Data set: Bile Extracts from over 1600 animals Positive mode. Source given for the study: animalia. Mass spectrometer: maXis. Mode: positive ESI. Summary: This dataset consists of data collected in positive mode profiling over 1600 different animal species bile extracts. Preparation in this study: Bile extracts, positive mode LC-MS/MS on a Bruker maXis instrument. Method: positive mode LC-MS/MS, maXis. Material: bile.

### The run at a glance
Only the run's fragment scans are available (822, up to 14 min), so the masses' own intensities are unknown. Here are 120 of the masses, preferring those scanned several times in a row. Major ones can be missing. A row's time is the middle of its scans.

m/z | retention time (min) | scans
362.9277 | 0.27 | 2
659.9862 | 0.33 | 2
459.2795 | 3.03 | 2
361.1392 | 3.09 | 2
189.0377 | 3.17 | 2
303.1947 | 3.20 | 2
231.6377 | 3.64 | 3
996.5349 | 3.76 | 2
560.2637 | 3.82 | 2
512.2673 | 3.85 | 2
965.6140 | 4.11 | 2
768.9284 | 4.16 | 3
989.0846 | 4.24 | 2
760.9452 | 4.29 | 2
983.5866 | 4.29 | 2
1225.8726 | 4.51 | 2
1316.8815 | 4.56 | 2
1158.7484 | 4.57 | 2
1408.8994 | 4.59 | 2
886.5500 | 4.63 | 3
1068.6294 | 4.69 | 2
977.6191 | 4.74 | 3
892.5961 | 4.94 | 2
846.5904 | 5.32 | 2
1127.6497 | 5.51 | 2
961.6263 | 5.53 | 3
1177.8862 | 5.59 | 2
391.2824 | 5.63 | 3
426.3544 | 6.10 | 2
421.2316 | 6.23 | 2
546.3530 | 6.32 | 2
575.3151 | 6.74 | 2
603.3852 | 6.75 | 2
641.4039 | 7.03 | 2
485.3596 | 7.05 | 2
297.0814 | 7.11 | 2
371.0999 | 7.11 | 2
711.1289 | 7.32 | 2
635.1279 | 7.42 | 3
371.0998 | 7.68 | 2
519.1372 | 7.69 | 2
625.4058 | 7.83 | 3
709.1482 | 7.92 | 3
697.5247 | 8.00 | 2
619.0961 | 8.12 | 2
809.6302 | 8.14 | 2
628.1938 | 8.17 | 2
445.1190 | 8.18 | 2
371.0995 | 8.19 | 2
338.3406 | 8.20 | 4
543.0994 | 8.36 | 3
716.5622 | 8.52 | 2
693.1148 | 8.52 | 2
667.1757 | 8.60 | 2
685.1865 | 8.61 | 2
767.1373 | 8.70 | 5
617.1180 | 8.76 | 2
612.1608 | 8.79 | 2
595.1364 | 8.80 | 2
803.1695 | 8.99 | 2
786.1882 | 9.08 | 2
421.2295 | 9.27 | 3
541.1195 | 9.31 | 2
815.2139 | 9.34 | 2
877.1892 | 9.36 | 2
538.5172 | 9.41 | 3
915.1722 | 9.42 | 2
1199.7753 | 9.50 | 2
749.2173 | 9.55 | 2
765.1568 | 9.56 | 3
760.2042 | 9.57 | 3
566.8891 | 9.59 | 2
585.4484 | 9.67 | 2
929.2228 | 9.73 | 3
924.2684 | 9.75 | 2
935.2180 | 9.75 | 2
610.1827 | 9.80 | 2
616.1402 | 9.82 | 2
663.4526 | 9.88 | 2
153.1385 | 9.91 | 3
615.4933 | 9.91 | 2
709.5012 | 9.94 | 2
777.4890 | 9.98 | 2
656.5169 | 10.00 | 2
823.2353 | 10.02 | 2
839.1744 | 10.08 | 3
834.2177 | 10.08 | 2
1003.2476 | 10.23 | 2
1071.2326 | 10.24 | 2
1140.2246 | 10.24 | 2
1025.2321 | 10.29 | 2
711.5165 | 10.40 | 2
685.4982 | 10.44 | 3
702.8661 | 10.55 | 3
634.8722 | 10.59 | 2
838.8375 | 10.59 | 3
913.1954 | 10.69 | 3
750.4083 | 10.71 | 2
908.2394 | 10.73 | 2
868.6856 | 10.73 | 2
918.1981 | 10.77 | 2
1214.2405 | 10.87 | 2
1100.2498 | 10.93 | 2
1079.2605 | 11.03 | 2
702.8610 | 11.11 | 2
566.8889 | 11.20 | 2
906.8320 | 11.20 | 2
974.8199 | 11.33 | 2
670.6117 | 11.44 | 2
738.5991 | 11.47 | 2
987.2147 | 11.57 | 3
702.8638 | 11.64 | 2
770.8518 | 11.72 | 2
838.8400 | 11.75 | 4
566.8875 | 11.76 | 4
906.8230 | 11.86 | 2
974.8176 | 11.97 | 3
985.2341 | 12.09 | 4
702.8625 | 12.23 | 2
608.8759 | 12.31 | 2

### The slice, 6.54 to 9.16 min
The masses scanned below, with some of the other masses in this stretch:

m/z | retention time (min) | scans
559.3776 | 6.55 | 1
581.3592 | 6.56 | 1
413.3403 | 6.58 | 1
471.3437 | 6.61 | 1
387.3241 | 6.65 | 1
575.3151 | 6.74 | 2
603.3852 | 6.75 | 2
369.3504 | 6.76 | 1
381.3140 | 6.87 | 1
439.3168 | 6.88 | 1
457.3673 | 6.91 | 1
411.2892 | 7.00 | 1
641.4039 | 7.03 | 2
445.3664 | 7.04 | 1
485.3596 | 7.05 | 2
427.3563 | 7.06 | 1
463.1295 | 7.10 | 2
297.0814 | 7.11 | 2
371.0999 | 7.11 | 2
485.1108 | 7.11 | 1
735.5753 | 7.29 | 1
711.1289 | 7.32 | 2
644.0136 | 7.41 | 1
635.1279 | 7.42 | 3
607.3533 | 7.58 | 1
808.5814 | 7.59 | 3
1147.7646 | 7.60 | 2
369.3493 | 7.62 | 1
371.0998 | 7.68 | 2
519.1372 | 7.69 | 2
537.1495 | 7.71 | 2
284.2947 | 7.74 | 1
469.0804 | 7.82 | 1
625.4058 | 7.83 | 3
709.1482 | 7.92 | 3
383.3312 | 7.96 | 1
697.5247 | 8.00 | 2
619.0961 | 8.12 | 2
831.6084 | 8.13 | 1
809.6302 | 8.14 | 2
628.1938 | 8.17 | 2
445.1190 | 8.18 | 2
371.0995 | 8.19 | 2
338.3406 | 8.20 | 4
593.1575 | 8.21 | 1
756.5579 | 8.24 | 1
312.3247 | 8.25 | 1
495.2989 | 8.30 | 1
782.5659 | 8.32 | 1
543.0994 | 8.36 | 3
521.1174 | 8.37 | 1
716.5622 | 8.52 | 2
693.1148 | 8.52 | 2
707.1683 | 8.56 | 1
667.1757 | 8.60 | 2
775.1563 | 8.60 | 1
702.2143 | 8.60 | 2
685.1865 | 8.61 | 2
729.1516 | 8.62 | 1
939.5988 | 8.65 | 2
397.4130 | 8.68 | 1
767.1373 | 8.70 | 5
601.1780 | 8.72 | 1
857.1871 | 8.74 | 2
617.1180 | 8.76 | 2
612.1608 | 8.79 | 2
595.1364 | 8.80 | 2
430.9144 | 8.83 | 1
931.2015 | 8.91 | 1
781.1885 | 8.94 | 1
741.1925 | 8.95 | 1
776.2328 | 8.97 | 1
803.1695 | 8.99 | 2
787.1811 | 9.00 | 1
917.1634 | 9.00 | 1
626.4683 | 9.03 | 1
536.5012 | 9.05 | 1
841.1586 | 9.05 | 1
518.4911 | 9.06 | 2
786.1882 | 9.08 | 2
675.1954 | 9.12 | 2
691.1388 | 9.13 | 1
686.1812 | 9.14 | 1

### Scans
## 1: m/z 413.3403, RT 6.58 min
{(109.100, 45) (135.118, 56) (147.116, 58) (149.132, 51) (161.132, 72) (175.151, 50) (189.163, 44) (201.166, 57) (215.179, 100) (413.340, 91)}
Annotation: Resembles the [M+H-2H2O]+ spectrum of 5beta-Cholestane-3alpha,7alpha,26-triol (CC(CO)CCCC(C)C1CCC2C3C(O)CC4CC(O)CCC4(C)C3CCC12C, m/z 385.3465); the precursor differs by +CO. That gives C28H45O2+.
Assigned peaks: 413.340: C28H45O2+ precursor | 215.179: C16H23+ | 201.166: C15H21+ | 189.163: C14H21+ | 161.132: C12H17+ | 149.132: C11H17+ | 147.116: C11H15+ | 135.118: C10H15+ | 109.100: C8H13+

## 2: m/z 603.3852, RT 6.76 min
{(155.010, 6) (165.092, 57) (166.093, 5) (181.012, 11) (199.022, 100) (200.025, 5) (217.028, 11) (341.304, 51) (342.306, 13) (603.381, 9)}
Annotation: Ion formula probably C33H56NaO8+. A better scan would help confirm this. Estimated probability 0.76.
Assigned peaks: 603.381: C33H56NaO8+ precursor | 341.304: C21H41O3+ | 199.022: C6H8NaO6+ | 165.092: C10H13O2+

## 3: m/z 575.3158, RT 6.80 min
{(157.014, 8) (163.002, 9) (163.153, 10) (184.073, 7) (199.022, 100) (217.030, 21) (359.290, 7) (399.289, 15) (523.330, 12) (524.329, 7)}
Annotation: Ion formula probably C30H48NaO9+. Estimated probability 0.87.
Chance of each structure for C30H48O9 [M+Na]+: lithocholoyl-3-O-(beta-glucuronate), CC(CCC(=O)O)C1CCC2C3CCC4CC(OC5OC(C(=O)O)C(O)C(O)C5O)CCC4(C)C3CCC12C (0.21) | lithocholoyl-24-O-(beta-glucuronate), CC(CCC(=O)OC1OC(C(=O)O)C(O)C(O)C1O)C1CCC2C3CCC4CC(O)CCC4(C)C3CCC12C (0.04) | not listed (0.75)
Assigned peaks: 523.330: C29H47O8+ loss of CHNaO | 359.290: C22H40NaO2+ | 199.022: C6H8NaO6+ | 157.014: C6H5O5+

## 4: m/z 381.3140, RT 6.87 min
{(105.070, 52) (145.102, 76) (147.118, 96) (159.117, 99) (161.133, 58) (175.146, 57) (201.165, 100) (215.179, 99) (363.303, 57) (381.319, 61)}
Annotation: Ion formula probably C27H41O+. Estimated probability 0.56.
Assigned peaks: 381.319: C27H41O+ precursor | 363.303: C27H39+ loss of H2O | 215.179: C16H23+ | 201.165: C15H21+ | 161.133: C12H17+ | 159.117: C12H15+ | 147.118: C11H15+ | 145.102: C11H13+ | 105.070: C8H9+

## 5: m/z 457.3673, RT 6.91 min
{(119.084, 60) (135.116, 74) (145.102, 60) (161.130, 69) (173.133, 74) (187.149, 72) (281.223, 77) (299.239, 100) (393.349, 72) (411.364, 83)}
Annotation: Ion formula C30H49O3+; adduct and structure open. Estimated probability 1.00.
Assigned peaks: 411.364: C29H47O+ loss of CH2O2 | 299.239: C21H31O+ | 187.149: C14H19+ | 173.133: C13H17+ | 145.102: C11H13+ | 135.116: C10H15+

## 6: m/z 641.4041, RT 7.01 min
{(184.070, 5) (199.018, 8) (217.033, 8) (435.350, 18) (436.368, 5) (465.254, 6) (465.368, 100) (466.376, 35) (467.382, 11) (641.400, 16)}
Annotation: Ion formula probably C36H58NaO8+. Estimated probability 0.63.
Assigned peaks: 641.400: C36H58NaO8+ precursor | 465.368: C30H50NaO2+ | 435.350: C27H47O4+

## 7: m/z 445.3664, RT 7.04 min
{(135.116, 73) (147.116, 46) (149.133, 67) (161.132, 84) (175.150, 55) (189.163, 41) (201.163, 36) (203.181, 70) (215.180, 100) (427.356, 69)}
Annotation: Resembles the [M+H-H2O]+ spectrum of 5beta-Cholestane-3alpha,7alpha,26-triol (CC(CO)CCCC(C)C1CCC2C3C(O)CC4CC(O)CCC4(C)C3CCC12C, m/z 403.3571); the precursor differs by +C2H2O. That gives C29H49O3+. The link is tentative.
Assigned peaks: 427.356: C29H47O2+ loss of H2O | 215.180: C16H23+ | 203.181: C15H23+ | 201.163: C15H21+ | 189.163: C14H21+ | 175.150: C13H19+ | 161.132: C12H17+ | 149.133: C11H17+ | 147.116: C11H15+ | 135.116: C10H15+

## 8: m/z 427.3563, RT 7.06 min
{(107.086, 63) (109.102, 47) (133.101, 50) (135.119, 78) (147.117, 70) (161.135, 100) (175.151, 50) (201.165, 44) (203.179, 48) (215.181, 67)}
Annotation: Ion formula probably C29H47O2+. Another ion of the same compound would help confirm this. Estimated probability 0.89.
Assigned peaks: 215.181: C16H23+ | 203.179: C15H23+ | 201.165: C15H21+ | 147.117: C11H15+ | 133.101: C10H13+ | 109.102: C8H13+ | 107.086: C8H11+

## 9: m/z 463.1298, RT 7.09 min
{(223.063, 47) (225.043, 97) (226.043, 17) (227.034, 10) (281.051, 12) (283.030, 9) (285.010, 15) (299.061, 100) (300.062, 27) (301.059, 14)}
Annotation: Not annotated.

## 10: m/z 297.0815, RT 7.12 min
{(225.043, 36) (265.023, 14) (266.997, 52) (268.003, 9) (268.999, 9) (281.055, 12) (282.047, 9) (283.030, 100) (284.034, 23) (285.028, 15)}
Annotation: Ion formula probably C14H12F3N2O2+. A better scan would help confirm this. Some main peaks are unassigned, so the spectrum may be mixed.

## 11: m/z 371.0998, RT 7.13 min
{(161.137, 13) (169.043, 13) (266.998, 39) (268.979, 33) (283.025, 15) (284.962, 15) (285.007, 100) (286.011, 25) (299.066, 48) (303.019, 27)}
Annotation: Reads as siloxane background ion. A better scan would help confirm this. Estimated probability 0.93.

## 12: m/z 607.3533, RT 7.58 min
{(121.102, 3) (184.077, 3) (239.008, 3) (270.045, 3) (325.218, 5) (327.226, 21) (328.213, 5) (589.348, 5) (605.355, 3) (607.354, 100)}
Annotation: Mass differences fit H2O to 589.348. Small ions: 121.102 C9H13+.

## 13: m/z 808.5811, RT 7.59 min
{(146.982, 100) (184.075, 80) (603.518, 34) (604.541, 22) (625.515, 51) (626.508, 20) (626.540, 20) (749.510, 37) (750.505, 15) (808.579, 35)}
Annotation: Ion formula probably C46H83NO8P+. Estimated probability 0.76. Likely class: Glycerophospholipids.
Assigned peaks: 808.579: C46H83NO8P+ precursor | 750.505: C42H73NO8P+ loss of C4H10 | 749.510: C43H74O8P+ loss of C3H9N

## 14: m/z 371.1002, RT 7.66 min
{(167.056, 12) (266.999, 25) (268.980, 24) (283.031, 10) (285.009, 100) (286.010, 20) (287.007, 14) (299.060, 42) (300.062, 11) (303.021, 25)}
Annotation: Reads as siloxane background ion. Estimated probability 0.95.

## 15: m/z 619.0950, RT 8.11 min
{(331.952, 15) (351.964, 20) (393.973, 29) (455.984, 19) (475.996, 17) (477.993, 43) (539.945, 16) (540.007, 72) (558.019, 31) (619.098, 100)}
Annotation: Reads as inorganic or metal-containing ion. Estimated probability 0.80.

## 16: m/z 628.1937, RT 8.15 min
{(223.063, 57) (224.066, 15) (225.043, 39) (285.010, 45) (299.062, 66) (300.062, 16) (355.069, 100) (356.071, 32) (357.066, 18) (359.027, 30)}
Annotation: Reads as siloxane background ion. Estimated probability 0.95.

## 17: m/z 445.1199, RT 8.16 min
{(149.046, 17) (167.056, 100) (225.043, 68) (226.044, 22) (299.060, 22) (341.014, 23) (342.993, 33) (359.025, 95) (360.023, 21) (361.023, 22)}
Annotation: Reads as siloxane background ion. Estimated probability 0.95.

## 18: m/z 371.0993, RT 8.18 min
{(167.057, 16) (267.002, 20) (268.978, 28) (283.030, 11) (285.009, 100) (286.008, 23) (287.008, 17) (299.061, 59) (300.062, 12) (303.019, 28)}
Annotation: Reads as siloxane background ion. Estimated probability 0.95.

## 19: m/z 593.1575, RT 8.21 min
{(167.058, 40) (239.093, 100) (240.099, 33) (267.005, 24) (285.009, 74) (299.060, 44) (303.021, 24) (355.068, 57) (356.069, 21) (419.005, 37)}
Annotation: Reads as siloxane background ion. Estimated probability 0.95.

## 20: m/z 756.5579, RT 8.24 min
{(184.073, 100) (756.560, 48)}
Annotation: Likely formula C42H78NO8P ([M+H]+, ion C42H79NO8P+). Estimated probability 0.98. Likely class: Glycerophospholipids.
Assigned peaks: 756.560: C42H79NO8P+ precursor | 184.073: C5H15NO4P+

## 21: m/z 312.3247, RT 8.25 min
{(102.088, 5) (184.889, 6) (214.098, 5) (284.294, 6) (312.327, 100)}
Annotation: Ion formula C20H42NO+; adduct and structure open.

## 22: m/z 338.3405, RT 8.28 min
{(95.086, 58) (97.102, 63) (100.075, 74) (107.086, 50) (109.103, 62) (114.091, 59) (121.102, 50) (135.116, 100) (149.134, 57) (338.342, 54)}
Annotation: [M+H]+ of C22H43NO. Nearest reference: FA 22:1 amide; the fit is partial. Double-bond position and branching are not determined. (fatty acid amide).
Assigned peaks: 338.342: C22H44NO+ precursor | 149.134: C11H17+ | 135.116: C10H15+ | 121.102: C9H13+ | 114.091: C6H12NO+ | 109.103: C8H13+ | 107.086: C8H11+ | 100.075: C5H10NO+ | 97.102: C7H13+ | 95.086: C7H11+

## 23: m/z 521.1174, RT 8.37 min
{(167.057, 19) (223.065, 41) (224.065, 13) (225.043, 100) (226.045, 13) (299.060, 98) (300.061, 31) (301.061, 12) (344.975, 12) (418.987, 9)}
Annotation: Reads as siloxane background ion. Estimated probability 0.95.

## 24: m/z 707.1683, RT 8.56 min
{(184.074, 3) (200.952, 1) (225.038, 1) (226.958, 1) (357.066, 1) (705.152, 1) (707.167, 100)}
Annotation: Reads as siloxane background ion. A better scan would help confirm this. Estimated probability 0.93.

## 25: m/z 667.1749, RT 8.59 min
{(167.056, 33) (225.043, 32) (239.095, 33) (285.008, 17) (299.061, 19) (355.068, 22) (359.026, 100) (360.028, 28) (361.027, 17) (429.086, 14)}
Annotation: Reads as siloxane background ion. Estimated probability 0.95.

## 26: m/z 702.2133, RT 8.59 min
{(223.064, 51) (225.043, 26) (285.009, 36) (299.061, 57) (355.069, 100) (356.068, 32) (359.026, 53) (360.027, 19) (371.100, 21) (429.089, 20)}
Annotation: Reads as siloxane background ion. Estimated probability 0.95.

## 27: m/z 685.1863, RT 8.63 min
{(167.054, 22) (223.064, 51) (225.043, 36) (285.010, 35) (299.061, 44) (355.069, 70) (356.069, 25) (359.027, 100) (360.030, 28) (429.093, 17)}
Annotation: Reads as siloxane background ion. Estimated probability 0.95.

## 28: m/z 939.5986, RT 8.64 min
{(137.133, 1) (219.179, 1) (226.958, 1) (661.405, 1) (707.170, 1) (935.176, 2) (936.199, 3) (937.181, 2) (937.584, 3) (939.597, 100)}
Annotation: Ion formula probably C51H88O13P+. A better scan would help confirm this.

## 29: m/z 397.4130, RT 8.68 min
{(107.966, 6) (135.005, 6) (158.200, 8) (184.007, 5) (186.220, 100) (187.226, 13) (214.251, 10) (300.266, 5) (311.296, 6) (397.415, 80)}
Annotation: Ion formula C25H53N2O+; adduct and structure open. A better scan would help confirm this. Some main peaks are unassigned, so the spectrum may be mixed.

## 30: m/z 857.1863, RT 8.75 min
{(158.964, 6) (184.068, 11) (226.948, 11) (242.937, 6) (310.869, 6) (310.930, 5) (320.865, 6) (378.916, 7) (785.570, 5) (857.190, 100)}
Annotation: Reads as siloxane background ion. A better scan would help confirm this. Estimated probability 0.92.

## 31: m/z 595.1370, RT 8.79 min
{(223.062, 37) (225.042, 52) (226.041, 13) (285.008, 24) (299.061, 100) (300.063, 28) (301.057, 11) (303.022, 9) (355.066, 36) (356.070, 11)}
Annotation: Reads as siloxane background ion. A better scan would help confirm this. Estimated probability 0.93.

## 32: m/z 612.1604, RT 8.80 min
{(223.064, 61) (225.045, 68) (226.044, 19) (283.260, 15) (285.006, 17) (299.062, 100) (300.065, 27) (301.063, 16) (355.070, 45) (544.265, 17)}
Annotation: Reads as siloxane background ion. Estimated probability 0.95.

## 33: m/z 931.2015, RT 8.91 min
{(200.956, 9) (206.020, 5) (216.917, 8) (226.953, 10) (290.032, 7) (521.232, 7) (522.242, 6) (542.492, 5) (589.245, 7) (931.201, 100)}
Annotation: Reads as siloxane background ion. A better scan would help confirm this. Estimated probability 0.89.

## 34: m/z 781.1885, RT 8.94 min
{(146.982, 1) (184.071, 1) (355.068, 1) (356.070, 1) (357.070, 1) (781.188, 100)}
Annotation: Reads as siloxane background ion. A better scan would help confirm this. Estimated probability 0.93.

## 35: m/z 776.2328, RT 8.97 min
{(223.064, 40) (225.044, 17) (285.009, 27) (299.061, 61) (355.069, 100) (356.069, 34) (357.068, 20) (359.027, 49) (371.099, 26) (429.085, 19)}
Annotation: Reads as siloxane background ion. Estimated probability 0.95.

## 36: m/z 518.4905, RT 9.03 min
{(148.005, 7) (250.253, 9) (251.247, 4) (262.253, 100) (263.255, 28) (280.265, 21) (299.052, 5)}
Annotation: Tentatively the lipid Cer 34:2;O2 (C34H65NO3, [M+H-H2O]+). A better scan would help confirm this. Estimated probability 0.57.
Assigned peaks: 280.265: C18H34NO+ | 262.253: C18H32N+ | 250.253: C17H32N+

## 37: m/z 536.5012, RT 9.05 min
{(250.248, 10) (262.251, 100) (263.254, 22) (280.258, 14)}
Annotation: Elutes with scan 36, and together they fit one molecule, C34H65NO3, as [M+H-H2O]+ there and [M+H]+ here. That would make the ion C34H66NO3+.

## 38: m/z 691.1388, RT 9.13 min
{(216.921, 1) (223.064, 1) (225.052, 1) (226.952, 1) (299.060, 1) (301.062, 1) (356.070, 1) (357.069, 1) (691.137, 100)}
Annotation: Reads as inorganic or metal-containing ion. A better scan would help confirm this. Estimated probability 0.78.

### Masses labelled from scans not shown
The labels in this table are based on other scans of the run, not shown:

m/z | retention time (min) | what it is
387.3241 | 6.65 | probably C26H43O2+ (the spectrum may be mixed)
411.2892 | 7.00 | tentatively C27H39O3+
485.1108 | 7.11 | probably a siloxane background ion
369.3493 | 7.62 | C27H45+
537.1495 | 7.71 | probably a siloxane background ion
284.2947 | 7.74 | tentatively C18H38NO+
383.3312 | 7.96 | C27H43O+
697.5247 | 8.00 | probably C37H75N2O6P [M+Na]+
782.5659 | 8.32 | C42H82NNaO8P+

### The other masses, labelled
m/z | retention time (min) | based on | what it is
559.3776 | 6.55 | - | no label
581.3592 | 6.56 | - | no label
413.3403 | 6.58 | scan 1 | C28H45O2+
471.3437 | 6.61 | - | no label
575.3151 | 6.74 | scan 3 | tentatively C30H48NaO9+
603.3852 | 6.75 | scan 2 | tentatively C33H56NaO8+
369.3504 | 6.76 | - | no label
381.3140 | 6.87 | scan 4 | tentatively C27H41O+
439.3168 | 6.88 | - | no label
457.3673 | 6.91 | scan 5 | C30H49O3+
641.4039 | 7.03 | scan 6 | tentatively C36H58NaO8+
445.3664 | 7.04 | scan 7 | C29H49O3+
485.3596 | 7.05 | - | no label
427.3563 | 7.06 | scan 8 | tentatively C29H47O2+
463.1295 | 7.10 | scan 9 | no label
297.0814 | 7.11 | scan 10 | tentatively C14H12F3N2O2+ (the spectrum may be mixed)
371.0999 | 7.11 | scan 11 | probably a siloxane background ion
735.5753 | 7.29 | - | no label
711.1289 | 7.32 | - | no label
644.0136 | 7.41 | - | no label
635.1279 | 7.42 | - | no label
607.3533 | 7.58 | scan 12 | no label
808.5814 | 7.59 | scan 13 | tentatively C46H83NO8P+
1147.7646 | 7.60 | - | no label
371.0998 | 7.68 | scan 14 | probably a siloxane background ion
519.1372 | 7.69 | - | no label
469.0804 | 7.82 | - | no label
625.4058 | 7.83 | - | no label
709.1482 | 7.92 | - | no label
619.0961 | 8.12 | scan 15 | probably an inorganic or metal-containing ion
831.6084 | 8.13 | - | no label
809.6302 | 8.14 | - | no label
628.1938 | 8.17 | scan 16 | probably a siloxane background ion
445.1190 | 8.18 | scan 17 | probably a siloxane background ion
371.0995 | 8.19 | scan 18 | probably a siloxane background ion
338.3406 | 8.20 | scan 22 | tentatively FA 22:1 amide or an isomer, C22H43NO [M+H]+, usually a lab contaminant
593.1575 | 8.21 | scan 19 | probably a siloxane background ion
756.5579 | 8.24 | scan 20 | probably C42H78NO8P [M+H]+
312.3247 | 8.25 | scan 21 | probably C20H42NO+
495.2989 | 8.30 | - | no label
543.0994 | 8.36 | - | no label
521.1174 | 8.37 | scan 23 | probably a siloxane background ion
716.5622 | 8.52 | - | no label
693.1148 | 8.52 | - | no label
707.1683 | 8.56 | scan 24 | probably a siloxane background ion
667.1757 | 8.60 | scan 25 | probably a siloxane background ion
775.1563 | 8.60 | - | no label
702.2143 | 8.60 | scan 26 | probably a siloxane background ion
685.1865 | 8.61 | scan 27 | probably a siloxane background ion
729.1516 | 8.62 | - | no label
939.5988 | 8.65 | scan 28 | tentatively C51H88O13P+
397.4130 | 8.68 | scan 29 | probably C25H53N2O+ (the spectrum may be mixed)
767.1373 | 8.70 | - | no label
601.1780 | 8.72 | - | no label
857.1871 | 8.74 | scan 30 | probably a siloxane background ion
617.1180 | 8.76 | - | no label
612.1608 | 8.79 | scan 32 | probably a siloxane background ion
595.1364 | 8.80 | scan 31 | probably a siloxane background ion
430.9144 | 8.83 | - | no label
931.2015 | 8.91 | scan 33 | probably a siloxane background ion
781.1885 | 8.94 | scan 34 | probably a siloxane background ion
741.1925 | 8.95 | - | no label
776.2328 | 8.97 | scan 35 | probably a siloxane background ion
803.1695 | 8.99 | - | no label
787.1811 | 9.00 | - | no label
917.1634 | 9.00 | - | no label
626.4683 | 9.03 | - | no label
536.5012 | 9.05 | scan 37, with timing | probably [M+H]+ of the molecule that gives 518.4911 (tentatively Cer 34:2;O2)
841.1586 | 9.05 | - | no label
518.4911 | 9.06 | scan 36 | tentatively Cer 34:2;O2, C34H65NO3 [M+H-H2O]+
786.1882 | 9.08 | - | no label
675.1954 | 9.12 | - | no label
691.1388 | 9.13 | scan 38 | probably an inorganic or metal-containing ion
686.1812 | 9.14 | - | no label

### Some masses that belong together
- At 9.06 min, 2 masses probably come from one molecule, tentatively Cer 34:2;O2 (C34H65NO3): 518.4911 [M+H-H2O]+ and 536.5012 [M+H]+.